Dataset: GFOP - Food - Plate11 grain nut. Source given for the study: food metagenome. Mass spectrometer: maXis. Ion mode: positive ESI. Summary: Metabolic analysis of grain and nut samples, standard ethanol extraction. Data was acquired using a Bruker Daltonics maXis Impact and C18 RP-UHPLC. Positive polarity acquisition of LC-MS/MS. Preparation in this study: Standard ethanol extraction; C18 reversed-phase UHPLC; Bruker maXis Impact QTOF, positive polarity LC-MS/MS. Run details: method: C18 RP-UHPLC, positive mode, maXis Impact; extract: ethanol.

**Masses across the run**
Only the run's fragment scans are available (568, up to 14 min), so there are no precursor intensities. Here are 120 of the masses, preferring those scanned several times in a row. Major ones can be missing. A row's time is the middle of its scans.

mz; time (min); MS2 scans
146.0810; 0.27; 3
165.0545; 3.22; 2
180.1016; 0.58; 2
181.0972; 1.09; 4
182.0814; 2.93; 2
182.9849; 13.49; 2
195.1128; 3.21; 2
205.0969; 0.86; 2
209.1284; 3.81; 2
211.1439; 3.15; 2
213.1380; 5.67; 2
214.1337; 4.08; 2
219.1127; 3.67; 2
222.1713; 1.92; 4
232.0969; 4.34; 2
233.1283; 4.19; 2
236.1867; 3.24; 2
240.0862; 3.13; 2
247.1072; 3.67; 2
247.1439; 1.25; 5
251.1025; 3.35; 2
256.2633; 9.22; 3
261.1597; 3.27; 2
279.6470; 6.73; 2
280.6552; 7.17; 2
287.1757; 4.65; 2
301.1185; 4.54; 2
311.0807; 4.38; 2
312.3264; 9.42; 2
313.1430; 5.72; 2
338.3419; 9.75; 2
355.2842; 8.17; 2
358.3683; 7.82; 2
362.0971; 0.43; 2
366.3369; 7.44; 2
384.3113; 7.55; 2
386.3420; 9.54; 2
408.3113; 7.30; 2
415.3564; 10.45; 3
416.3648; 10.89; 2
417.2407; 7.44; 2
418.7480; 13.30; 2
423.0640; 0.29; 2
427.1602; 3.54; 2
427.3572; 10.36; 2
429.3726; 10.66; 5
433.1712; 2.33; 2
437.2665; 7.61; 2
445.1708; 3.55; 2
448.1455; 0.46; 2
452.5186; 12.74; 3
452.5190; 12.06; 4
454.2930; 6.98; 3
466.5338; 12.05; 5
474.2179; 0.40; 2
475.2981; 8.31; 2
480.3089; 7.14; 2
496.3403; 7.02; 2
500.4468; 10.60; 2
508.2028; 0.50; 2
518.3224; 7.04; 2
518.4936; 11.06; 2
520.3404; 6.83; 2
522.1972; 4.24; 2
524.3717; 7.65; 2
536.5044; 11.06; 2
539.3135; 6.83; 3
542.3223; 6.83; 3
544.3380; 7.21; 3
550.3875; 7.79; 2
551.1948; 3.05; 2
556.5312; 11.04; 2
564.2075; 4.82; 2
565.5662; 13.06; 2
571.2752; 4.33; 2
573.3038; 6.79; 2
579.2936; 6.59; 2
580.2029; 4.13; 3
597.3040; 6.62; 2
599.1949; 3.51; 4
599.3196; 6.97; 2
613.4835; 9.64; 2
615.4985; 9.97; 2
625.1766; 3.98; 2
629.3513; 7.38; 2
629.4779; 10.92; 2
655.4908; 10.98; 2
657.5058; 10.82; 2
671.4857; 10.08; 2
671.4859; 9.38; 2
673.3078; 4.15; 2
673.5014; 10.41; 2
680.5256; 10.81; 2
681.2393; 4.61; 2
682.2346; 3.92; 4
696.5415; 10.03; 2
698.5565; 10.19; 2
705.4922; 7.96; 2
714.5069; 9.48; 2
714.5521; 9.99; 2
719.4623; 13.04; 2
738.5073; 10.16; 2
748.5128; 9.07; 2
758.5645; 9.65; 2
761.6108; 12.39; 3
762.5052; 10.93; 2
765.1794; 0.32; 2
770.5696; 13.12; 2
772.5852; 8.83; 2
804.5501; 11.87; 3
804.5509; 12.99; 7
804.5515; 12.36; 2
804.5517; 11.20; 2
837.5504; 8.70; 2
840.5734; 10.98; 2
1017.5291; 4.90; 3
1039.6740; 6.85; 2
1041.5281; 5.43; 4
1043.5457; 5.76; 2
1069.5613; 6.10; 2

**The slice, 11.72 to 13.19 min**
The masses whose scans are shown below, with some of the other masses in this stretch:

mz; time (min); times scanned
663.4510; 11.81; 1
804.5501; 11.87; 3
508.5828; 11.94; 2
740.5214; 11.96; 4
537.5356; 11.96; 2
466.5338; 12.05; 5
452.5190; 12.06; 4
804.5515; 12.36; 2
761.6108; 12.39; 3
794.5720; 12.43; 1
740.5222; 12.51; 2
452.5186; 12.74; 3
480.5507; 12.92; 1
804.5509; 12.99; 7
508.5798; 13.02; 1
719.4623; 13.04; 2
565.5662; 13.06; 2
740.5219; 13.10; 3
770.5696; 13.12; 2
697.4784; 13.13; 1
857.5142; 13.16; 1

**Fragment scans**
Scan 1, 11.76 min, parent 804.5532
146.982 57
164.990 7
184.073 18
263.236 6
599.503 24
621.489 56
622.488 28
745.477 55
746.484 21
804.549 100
Ion C44H80NNaO8P+, likely [M+Na]+ of C44H80NO8P; structure open. (p = 0.83).
Peaks:
  146.982 C2H5NaO4P+
  263.236 C18H31O+
  599.503 C39H67O4+
  621.489 C41H65O4+
  745.477 C41H71NaO8P+ loss of C3H9N
  746.484 C41H72NaO8P+•
  804.549 C44H80NNaO8P+ precursor

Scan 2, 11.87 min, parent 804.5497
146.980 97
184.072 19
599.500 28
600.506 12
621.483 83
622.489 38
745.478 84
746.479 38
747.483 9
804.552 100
Composition C44H80NNaO8P+; not identified further. (p = 0.98). Likely class: Glycerophospholipids.
Peaks:
  745.478 C41H71NaO8P+ loss of C3H9N
  804.552 C44H80NNaO8P+ precursor

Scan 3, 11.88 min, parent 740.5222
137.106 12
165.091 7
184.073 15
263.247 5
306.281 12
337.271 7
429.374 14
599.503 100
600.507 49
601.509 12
Composition C41H75NO8P+; not identified further. (p = 1.00). Likely class: Glycerophospholipids.
Peaks:
  165.091 C10H13O2+
  184.073 C5H15NO4P+
  599.503 C39H67O4+

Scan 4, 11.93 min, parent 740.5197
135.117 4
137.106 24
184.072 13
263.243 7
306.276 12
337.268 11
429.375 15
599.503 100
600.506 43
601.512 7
Tentative composition C41H75NO8P+. This scan alone may not settle the call.

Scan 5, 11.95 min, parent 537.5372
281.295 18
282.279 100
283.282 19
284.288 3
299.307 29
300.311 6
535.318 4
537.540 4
Tentatively N-[2-(hexadecanoylamino)ethyl]hexadecanamide, CCCCCCCCCCCCCCCC(=O)NCCNC(=O)CCCCCCCCCCCCCCC or a related isomer (C34H68N2O2, [M+H]+). (p = 0.68). Likely class: Fatty Acyls.
Peaks:
  281.295 C18H37N2+
  282.279 C18H36NO+
  537.540 C34H69N2O2+ precursor

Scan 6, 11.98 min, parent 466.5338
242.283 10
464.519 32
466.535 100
Composition C32H68N+; not identified further.

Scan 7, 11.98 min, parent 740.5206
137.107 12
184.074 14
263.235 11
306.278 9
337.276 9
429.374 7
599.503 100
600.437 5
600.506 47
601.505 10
Composition C41H75NO8P+; not identified further. (p = 1.00).
Peaks:
  306.278 C20H36NO+
  429.374 C29H49O2+
  599.503 C39H67O4+
  600.437 C33H63NO6P+

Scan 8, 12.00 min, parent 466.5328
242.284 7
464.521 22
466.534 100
Tentative composition C32H68N+. This scan alone may not settle the call.

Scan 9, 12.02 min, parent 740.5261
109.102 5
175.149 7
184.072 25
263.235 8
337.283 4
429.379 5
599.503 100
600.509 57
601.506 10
Composition C41H75NO8P+; not identified further. (p = 1.00). Likely class: Glycerophospholipids.
Peaks:
  109.102 C8H13+
  184.072 C5H15NO4P+
  599.503 C39H67O4+
  600.509 C35H71NO4P+

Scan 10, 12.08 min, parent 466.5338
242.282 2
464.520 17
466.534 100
Tentative composition C32H68N+.

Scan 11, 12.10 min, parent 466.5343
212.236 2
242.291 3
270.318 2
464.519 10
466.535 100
Composition C32H68N+; not identified further.

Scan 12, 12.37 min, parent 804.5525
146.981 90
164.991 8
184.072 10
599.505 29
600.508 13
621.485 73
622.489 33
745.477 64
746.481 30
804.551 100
Ion C44H80NNaO8P+, likely [M+Na]+ of C44H80NO8P; structure open. (p = 0.82). Likely class: Glycerophospholipids.
Peaks:
  146.981 C2H5NaO4P+
  164.991 C2H7NaO5P+
  745.477 C41H71NaO8P+ loss of C3H9N
  804.551 C44H80NNaO8P+ precursor

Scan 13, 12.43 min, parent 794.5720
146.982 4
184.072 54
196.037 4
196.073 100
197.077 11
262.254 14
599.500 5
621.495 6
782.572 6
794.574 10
Tentative composition C45H81NO8P+.
Peaks:
  184.072 C5H15NO4P+
  196.073 C6H15NO4P+
  599.500 C39H67O4+
  794.574 C45H81NO8P+ precursor

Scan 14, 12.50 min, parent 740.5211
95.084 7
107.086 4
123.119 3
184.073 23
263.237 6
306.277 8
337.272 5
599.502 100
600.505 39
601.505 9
Composition C41H75NO8P+; not identified further. (p = 1.00). Likely class: Glycerophospholipids.
Peaks:
  184.073 C5H15NO4P+
  263.237 C18H31O+
  599.502 C39H67O4+

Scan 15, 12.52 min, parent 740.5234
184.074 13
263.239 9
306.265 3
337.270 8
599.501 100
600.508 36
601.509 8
Composition C41H75NO8P+; not identified further. (p = 1.00). Likely class: Glycerophospholipids.
Peaks:
  184.074 C5H15NO4P+
  599.501 C39H67O4+
  600.508 C39H68O4+•

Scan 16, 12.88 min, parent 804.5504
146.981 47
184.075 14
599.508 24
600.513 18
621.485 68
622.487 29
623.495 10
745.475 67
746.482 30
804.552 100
Ion C44H80NNaO8P+, likely [M+Na]+ of C44H80NO8P; structure open. (p = 0.82). Likely class: Glycerophospholipids.
Peaks:
  146.981 C2H5NaO4P+
  184.075 C12H10NO+
  599.508 C42H65NO+•
  745.475 C41H71NaO8P+ loss of C3H9N
  746.482 C41H72NaO8P+•
  804.552 C44H80NNaO8P+ precursor

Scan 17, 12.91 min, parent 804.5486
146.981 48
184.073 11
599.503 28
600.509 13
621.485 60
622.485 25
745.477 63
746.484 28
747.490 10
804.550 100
Ion C44H80NNaO8P+, likely [M+Na]+ of C44H80NO8P; structure open. (p = 0.82). Likely class: Glycerophospholipids.
Peaks:
  146.981 C2H5NaO4P+
  745.477 C41H71NaO8P+ loss of C3H9N
  746.484 C41H72NaO8P+•
  804.550 C44H80NNaO8P+ precursor

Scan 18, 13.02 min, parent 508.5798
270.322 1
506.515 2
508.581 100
Tentative composition C35H74N+. This scan alone may not settle the call.

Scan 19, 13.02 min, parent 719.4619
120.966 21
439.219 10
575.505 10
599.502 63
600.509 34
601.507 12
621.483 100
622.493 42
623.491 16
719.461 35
Ion C39H69NaO8P+, likely [M+Na]+ of C39H69O8P; structure open. (p = 0.98). Likely class: Glycerophospholipids.
Peaks:
  575.505 C37H67O4+
  599.502 C37H68NaO4+
  621.483 C39H66NaO4+ loss of H3PO4
  622.493 C39H67NaO4+•
  719.461 C39H69NaO8P+ precursor

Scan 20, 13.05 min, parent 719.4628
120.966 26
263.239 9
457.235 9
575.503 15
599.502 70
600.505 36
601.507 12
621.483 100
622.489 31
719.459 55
Ion C39H69NaO8P+, likely [M+Na]+ of C39H69O8P; structure open. (p = 0.97). Likely class: Glycerophospholipids.
Peaks:
  457.235 C23H38O7P+
  575.503 C37H67O4+
  599.502 C37H68NaO4+
  621.483 C39H66NaO4+ loss of H3PO4
  719.459 C39H69NaO8P+ precursor

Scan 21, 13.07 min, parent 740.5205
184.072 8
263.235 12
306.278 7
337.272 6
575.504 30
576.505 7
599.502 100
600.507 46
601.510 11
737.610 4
Composition C41H75NO8P+; not identified further. (p = 1.00). Likely class: Glycerophospholipids.
Peaks:
  306.278 C20H36NO+
  575.504 C37H67O4+
  599.502 C39H67O4+

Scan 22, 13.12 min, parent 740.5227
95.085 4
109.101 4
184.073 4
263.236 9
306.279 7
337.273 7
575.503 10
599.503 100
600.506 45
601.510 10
phosphatidylethanolamine; PE 36:4; C41H74NO8P; [M+H]+.
Peaks:
  109.101 C8H13+
  263.236 C18H31O+
  306.279 C20H36NO+
  337.273 C21H37O3+
  575.503 C37H67O4+
  599.503 C39H67O4+

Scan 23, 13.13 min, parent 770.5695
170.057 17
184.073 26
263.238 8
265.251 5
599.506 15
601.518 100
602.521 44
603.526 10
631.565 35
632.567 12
Ion C43H81NO8P+, likely [M+H]+ of C43H80NO8P; structure open. (p = 0.94). Likely class: Glycerophospholipids.
Candidates for C43H80NO8P [M+H]+, with the chance of each:
  PE-NMe2(18:2(9Z,12Z)/18:1(9Z)), CCCCCC=CCC=CCCCCCCCC(=O)OCC(COP(=O)(O)OCCN(C)C)OC(=O)CCCCCCCC=CCCCCCCCC 20%
  not listed 80%
Peaks:
  170.057 C4H13NO4P+
  184.073 C5H15NO4P+
  263.238 C18H31O+
  265.251 C18H33O+
  601.518 C39H69O4+
  631.565 C41H75O4+

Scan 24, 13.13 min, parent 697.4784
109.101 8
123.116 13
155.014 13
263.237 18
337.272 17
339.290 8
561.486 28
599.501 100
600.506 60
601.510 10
Ion C39H70O8P+, likely [M+H]+ of C39H69O8P; structure open. (p = 0.96).
Peaks:
  109.101 C8H13+
  123.116 C9H15+
  263.237 C18H31O+
  337.272 C21H37O3+
  339.290 C21H39O3+
  561.486 C36H65O4+
  599.501 C39H67O4+ loss of H3PO4

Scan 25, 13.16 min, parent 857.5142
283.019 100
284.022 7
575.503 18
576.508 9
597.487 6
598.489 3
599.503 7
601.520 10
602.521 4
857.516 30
Ion C43H79NaO13P+, likely [M+Na]+ of C43H79O13P; structure open. (p = 0.99). Likely class: Glycerophospholipids.
Peaks:
  283.019 C6H13NaO9P+
  601.520 C39H69O4+
  857.516 C43H79NaO13P+ precursor

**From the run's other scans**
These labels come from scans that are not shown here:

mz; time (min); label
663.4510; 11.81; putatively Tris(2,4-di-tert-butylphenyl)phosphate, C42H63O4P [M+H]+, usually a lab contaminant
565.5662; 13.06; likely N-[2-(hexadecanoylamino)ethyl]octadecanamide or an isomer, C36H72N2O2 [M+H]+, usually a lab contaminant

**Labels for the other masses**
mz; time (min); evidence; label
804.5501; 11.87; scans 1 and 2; probably C44H80NO8P [M+Na]+
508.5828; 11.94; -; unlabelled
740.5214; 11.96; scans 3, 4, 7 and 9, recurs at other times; C41H75NO8P+ (perhaps background, or a peak's tail)
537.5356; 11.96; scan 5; tentatively N-[2-(hexadecanoylamino)ethyl]hexadecanamide or an isomer, C34H68N2O2 [M+H]+, usually a lab contaminant
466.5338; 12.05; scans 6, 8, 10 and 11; probably C32H68N+
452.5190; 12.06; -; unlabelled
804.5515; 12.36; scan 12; probably C44H80NO8P [M+Na]+
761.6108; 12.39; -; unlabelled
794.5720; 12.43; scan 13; tentatively C45H81NO8P+
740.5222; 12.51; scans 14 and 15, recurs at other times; C41H75NO8P+ (perhaps background, or a peak's tail)
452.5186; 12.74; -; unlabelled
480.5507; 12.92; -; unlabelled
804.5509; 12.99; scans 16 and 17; probably C44H80NO8P [M+Na]+
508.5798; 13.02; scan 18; tentatively C35H74N+
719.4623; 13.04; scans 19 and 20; probably C39H69O8P [M+Na]+
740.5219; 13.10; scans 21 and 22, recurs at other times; PE 36:4, C41H74NO8P [M+H]+ (perhaps background, or a peak's tail)
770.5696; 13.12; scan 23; probably C43H80NO8P [M+H]+
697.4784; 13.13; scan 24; probably C39H69O8P [M+H]+
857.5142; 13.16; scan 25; probably C43H79O13P [M+Na]+